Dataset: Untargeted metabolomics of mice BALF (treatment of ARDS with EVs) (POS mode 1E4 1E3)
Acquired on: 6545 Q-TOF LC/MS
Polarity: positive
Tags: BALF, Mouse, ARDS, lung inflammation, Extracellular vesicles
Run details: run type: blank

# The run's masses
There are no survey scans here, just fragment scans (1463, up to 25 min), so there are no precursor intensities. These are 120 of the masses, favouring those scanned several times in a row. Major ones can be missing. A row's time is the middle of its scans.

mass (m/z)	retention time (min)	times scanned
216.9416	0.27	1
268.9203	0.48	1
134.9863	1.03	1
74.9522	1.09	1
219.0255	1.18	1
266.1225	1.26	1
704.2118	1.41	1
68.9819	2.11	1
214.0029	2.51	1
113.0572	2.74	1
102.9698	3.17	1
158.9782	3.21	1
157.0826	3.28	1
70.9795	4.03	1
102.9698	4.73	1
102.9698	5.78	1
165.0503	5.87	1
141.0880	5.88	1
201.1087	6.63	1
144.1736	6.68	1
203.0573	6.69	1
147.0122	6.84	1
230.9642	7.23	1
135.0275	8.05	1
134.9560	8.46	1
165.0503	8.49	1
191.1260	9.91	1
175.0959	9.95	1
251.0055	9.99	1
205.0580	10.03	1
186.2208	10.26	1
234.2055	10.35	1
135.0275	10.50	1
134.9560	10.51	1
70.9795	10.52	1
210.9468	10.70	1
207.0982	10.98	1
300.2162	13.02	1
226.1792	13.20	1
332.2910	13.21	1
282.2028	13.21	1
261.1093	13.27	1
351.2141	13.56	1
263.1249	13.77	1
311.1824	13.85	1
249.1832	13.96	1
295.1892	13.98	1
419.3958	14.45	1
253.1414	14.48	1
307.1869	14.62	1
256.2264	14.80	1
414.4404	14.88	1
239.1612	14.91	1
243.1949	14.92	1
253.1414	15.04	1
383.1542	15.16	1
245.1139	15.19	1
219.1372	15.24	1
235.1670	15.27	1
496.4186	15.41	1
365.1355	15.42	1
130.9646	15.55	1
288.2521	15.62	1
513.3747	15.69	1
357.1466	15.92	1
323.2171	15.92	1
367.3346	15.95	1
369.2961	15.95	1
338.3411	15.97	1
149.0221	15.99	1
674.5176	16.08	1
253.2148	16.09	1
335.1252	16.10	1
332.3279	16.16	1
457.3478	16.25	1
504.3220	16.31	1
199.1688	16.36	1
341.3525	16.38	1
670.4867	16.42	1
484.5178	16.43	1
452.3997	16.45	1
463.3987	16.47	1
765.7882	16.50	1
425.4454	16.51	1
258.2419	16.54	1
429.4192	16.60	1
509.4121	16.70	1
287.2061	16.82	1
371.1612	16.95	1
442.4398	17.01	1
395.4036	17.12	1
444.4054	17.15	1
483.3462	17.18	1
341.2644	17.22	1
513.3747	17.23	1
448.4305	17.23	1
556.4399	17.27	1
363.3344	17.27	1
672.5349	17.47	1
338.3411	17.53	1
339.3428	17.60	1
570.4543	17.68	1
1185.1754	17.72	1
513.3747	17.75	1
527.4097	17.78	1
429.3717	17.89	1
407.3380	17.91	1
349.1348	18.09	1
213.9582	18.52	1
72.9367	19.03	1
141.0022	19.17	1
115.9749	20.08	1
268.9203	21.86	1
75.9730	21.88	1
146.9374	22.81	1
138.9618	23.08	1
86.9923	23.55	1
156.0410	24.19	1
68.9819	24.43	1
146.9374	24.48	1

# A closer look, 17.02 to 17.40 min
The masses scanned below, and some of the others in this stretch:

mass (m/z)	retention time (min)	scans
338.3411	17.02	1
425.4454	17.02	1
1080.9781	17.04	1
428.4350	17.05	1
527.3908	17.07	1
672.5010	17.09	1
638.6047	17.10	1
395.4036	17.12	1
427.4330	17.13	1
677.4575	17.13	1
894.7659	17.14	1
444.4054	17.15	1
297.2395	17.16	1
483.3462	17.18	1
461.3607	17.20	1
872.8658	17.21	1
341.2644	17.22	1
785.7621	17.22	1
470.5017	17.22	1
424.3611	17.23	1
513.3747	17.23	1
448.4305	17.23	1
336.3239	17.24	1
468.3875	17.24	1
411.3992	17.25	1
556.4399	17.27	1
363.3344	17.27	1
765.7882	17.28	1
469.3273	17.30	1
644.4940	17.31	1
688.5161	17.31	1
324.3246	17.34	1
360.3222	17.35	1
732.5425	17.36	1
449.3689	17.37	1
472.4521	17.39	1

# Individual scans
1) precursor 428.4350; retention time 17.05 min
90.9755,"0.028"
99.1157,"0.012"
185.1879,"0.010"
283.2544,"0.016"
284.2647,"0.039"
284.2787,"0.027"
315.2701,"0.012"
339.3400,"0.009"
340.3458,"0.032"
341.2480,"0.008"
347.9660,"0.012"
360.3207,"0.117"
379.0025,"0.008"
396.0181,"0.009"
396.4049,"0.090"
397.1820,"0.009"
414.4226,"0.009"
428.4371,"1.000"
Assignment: Losses from the precursor: CH4O to 396.4049.

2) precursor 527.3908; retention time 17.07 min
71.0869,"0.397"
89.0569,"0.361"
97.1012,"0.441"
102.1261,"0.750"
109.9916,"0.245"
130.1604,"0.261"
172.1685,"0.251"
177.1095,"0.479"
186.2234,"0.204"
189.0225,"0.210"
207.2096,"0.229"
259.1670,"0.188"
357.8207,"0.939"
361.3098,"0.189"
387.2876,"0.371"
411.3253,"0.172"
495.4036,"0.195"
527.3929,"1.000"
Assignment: Not annotated.

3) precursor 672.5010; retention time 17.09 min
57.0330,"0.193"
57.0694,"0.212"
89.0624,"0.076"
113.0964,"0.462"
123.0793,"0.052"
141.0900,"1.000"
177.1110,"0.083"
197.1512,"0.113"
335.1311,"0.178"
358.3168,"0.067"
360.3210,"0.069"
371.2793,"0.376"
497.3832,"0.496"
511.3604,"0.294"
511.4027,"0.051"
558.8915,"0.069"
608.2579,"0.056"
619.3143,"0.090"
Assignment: Not annotated.

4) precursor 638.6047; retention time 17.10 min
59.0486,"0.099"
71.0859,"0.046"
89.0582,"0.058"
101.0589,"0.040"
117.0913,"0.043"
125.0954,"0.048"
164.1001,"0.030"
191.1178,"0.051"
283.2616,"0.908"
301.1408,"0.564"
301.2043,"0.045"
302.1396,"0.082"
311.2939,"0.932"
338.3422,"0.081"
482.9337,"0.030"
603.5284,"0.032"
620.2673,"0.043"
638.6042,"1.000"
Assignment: Tentative formulas, best first: C40H80NO4+, score 0.27.

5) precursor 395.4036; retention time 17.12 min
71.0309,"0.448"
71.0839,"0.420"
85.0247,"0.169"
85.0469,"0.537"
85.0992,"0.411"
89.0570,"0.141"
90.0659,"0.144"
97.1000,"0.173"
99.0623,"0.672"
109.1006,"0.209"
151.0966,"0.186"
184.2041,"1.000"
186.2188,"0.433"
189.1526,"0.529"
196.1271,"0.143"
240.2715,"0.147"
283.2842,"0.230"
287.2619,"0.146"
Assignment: No annotation.

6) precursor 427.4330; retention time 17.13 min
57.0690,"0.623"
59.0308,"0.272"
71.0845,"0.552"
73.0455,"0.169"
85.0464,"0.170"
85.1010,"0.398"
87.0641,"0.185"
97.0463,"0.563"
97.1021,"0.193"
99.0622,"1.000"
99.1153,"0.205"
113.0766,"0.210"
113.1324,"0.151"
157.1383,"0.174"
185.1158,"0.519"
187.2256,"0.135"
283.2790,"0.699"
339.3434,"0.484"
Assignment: Unassigned.

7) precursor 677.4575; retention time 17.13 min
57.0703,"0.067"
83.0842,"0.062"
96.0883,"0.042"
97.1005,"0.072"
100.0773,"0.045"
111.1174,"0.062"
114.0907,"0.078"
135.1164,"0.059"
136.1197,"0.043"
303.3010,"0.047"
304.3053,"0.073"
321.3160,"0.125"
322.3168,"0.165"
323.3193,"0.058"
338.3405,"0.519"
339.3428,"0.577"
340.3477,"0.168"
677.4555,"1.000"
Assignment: Unassigned.

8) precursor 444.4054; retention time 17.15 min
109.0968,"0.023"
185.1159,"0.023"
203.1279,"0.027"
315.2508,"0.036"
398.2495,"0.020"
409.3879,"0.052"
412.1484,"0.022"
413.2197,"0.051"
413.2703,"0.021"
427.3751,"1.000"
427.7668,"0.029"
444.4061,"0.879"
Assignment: Ion C26H54NO4+, likely [M+NH4]+ of C26H50O4; structure open. A better scan would help confirm this. Confidence 0.88.
Annotated peaks: 444.4061 = C26H54NO4+ (precursor); 427.3751 = C26H51O4+ (loss of NH3)
Structure candidates for C26H50O4 [M+NH4]+, most likely first: bis (2ethylhexyl) sebacate, CCCCC(CC)COC(=O)CCCCCCCCC(=O)OCC(CC)CCCC 0.09; bis(2,2,4-trimethylpentyl) decanedioate, CC(C)CC(C)(C)COC(=O)CCCCCCCCC(=O)OCC(C)(C)CC(C)C 0.03; something else 0.88

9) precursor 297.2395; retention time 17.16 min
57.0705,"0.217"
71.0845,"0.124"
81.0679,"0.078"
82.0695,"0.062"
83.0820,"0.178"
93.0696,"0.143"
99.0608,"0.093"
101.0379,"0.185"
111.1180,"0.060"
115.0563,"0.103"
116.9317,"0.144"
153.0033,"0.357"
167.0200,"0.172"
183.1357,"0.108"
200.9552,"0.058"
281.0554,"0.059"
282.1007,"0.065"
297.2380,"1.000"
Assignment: Unknown.

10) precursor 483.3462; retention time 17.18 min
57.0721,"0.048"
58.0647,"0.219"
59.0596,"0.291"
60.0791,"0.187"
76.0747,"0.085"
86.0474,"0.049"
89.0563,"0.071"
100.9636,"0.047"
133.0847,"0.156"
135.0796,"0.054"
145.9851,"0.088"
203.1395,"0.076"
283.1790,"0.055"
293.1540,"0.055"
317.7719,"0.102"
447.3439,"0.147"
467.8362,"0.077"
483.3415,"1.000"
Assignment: Unassigned.

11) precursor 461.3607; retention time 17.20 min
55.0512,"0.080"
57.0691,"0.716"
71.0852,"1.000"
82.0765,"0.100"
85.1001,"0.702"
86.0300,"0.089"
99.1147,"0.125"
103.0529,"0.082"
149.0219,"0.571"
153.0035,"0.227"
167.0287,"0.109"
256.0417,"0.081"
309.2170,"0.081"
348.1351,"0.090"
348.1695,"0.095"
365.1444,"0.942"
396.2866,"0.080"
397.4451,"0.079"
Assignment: Best ion formula, uncertain: C29H49O4+. The call may need more than this one scan. Confidence 0.61.
Annotated peaks: 149.0219 = C8H5O3+; 103.0529 = C8H7+; 85.1001 = C6H13+; 71.0852 = C5H11+; 57.0691 = C4H9+

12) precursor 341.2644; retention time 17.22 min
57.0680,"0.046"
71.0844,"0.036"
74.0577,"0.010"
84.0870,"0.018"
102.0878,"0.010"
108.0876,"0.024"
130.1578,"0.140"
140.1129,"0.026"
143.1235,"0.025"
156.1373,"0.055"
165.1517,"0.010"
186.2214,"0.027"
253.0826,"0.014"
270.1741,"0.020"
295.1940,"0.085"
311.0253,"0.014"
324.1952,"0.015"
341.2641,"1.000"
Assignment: Unassigned.

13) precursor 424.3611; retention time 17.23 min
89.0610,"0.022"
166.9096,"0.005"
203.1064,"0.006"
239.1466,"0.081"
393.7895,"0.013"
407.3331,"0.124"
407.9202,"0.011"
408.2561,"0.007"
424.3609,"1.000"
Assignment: [M+NH4]+ of C22H46O6; probably Laureth-5, CCCCCCCCCCCCOCCOCCOCCOCCOCCO or a near isomer. Confidence 0.74.
Annotated peaks: 424.3609 = C22H50NO6+ (precursor); 407.3331 = C22H47O6+ (loss of NH3); 239.1466 = C10H23O6+

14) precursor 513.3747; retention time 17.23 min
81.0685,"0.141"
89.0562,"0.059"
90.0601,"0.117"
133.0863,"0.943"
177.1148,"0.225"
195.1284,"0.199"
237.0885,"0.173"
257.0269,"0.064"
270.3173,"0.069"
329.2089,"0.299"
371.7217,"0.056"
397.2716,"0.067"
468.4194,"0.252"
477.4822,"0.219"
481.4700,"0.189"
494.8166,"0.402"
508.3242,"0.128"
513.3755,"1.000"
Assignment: Best ion formula, uncertain: C31H54KO3+. This ion alone may not settle the call.

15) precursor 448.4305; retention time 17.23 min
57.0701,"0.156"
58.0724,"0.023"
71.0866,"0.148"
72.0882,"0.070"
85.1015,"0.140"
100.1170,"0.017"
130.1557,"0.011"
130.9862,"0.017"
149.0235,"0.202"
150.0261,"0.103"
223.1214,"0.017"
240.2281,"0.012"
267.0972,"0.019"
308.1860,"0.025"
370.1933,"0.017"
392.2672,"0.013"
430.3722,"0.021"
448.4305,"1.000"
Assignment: Unknown.

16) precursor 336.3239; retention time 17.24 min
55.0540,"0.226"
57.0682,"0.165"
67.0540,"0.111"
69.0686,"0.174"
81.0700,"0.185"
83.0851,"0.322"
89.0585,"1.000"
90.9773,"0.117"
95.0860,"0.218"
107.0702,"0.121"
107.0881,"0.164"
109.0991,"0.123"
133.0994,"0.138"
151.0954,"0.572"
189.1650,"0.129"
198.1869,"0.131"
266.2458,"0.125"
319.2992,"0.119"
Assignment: Best ion formula, uncertain: C22H42NO+. A better scan would help confirm this. Much of the strong signal is not assigned to this ion.

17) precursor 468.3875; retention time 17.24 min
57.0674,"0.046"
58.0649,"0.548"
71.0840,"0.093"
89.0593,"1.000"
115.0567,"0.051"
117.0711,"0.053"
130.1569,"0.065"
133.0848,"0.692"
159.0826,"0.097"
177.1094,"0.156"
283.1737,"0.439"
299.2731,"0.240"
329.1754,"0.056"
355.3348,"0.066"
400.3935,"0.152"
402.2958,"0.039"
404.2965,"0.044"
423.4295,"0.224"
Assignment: Composition C24H54NO7+; not identified further. Confidence 0.95.
Annotated peaks: 283.1737 = C12H27O7+; 117.0711 = C9H9+; 71.0840 = C5H11+

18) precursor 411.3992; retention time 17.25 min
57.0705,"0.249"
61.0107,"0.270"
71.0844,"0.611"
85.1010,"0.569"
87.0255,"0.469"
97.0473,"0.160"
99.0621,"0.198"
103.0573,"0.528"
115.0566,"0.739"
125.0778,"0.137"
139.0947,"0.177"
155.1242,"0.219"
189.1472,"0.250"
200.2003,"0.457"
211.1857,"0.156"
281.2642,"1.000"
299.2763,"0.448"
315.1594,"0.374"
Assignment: No annotation.

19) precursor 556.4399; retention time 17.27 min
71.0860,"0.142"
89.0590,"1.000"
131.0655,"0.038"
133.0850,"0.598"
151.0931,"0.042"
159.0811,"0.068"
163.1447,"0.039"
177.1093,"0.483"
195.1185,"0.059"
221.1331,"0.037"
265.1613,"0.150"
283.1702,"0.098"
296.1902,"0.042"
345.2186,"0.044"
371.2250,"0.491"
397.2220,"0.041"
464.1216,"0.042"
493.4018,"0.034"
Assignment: [M+NH4]+ of C28H58O9; probably Octaethylene glycol monododecyl ether, CCCCCCCCCCCCOCCOCCOCCOCCOCCOCCOCCOCCO or a near isomer. Confidence 0.72.
Annotated peaks: 371.2250 = C16H35O9+; 195.1185 = C15H15+; 159.0811 = C11H11O+; 133.0850 = C6H13O3+; 89.0590 = C4H9O2+; 71.0860 = C5H11+

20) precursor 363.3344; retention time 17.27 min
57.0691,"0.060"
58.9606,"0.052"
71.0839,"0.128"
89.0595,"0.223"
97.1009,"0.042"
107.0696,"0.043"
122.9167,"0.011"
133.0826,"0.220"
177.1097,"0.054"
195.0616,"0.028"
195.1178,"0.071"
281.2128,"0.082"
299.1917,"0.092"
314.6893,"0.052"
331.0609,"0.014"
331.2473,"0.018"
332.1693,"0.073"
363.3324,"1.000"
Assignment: Composition C21H44N2NaO+; not identified further. This ion alone may not settle the call.

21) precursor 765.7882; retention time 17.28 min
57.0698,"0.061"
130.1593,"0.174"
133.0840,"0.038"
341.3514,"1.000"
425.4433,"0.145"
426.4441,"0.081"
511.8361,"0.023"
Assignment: Not annotated.

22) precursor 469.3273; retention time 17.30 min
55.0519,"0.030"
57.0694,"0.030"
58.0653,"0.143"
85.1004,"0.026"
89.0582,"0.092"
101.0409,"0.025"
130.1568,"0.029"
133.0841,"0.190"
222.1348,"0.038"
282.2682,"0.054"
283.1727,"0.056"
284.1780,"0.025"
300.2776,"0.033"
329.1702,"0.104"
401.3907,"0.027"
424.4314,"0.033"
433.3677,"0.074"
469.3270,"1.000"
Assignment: Not annotated.

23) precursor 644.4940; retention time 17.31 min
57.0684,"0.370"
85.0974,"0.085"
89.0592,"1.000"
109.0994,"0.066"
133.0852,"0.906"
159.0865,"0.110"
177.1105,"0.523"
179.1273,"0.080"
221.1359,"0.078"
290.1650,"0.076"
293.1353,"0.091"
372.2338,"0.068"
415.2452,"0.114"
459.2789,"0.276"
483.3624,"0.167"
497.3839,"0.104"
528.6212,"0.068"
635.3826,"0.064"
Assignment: [M+NH4]+ of C32H66O11; probably CCCCCCCCCCCCOCCOCCOCCOCCOCCOCCOCCOCCOCCOCCO or a near isomer. Confidence 0.71.
Annotated peaks: 497.3839 = C29H53O6+; 459.2789 = C20H43O11+; 179.1273 = C8H19O4+; 177.1105 = C8H17O4+; 133.0852 = C6H13O3+; 89.0592 = C4H9O2+; 57.0684 = C4H9+

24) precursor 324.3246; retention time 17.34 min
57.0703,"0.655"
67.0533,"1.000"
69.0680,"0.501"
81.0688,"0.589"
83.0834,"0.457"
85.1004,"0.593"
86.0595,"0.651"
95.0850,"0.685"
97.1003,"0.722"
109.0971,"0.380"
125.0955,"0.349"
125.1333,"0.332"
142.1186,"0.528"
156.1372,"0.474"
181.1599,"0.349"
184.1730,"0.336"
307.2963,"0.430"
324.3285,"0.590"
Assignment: A weak lead: FA 21:1 amide, C21H41NO, [M+H]+. Confidence 0.54.
Annotated peaks: 324.3285 = C21H42NO+ (precursor); 181.1599 = C12H21O+; 156.1372 = C9H18NO+; 125.1333 = C9H17+; 125.0955 = C8H13O+; 97.1003 = C7H13+; 95.0850 = C7H11+; 86.0595 = C4H8NO+; 85.1004 = C6H13+; 81.0688 = C6H9+; 67.0533 = C5H7+; 57.0703 = C4H9+

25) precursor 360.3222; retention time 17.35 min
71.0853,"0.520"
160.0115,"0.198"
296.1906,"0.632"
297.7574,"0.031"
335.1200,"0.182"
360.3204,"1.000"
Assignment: Composition C22H43NNaO+; not identified further. This ion alone may not settle the call.

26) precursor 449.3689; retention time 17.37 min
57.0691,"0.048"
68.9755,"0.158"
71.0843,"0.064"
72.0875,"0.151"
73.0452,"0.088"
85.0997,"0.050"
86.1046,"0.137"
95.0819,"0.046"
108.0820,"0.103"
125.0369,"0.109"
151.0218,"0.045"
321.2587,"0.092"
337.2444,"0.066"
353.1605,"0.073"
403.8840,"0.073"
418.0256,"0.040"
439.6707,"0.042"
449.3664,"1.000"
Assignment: No confident match or formula.

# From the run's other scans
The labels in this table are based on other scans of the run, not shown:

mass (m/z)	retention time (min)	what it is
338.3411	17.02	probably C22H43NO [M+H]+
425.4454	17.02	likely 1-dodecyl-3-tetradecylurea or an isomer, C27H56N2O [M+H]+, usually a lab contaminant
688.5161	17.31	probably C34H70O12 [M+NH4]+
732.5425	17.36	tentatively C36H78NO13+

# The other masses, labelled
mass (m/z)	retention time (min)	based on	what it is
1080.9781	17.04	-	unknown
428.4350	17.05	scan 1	unknown
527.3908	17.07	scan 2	unknown
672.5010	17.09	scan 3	unknown
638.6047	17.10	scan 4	unknown
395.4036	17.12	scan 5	unknown
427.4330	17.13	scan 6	unknown
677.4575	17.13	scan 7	unknown
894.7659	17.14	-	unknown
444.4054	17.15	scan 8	probably C26H50O4 [M+NH4]+
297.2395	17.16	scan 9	unknown
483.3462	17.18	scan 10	unknown
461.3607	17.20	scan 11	tentatively C29H49O4+
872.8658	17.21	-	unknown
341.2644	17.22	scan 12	unknown
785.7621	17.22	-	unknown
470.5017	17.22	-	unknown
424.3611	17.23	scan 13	likely Laureth-5 or an isomer, C22H46O6 [M+NH4]+, usually a lab contaminant
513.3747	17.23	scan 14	tentatively C31H54KO3+
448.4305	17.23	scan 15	unknown
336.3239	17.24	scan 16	tentatively C22H42NO+ (the spectrum may be mixed)
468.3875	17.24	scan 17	C24H54NO7+
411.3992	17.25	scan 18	unknown
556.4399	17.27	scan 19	likely Octaethylene glycol monododecyl ether or an isomer, C28H58O9 [M+NH4]+, usually a lab contaminant
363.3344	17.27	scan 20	probably C21H44N2NaO+
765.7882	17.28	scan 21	unknown
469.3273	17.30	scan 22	unknown
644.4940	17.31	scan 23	likely CCCCCCCCCCCCOCCOCCOCCOCCOCCOCCOCCOCCOCCOCCO or an isomer, C32H66O11 [M+NH4]+, usually a lab contaminant
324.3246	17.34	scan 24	tentatively FA 21:1 amide, C21H41NO [M+H]+, usually a lab contaminant
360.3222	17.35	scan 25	probably C22H43NNaO+
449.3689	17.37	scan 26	unknown
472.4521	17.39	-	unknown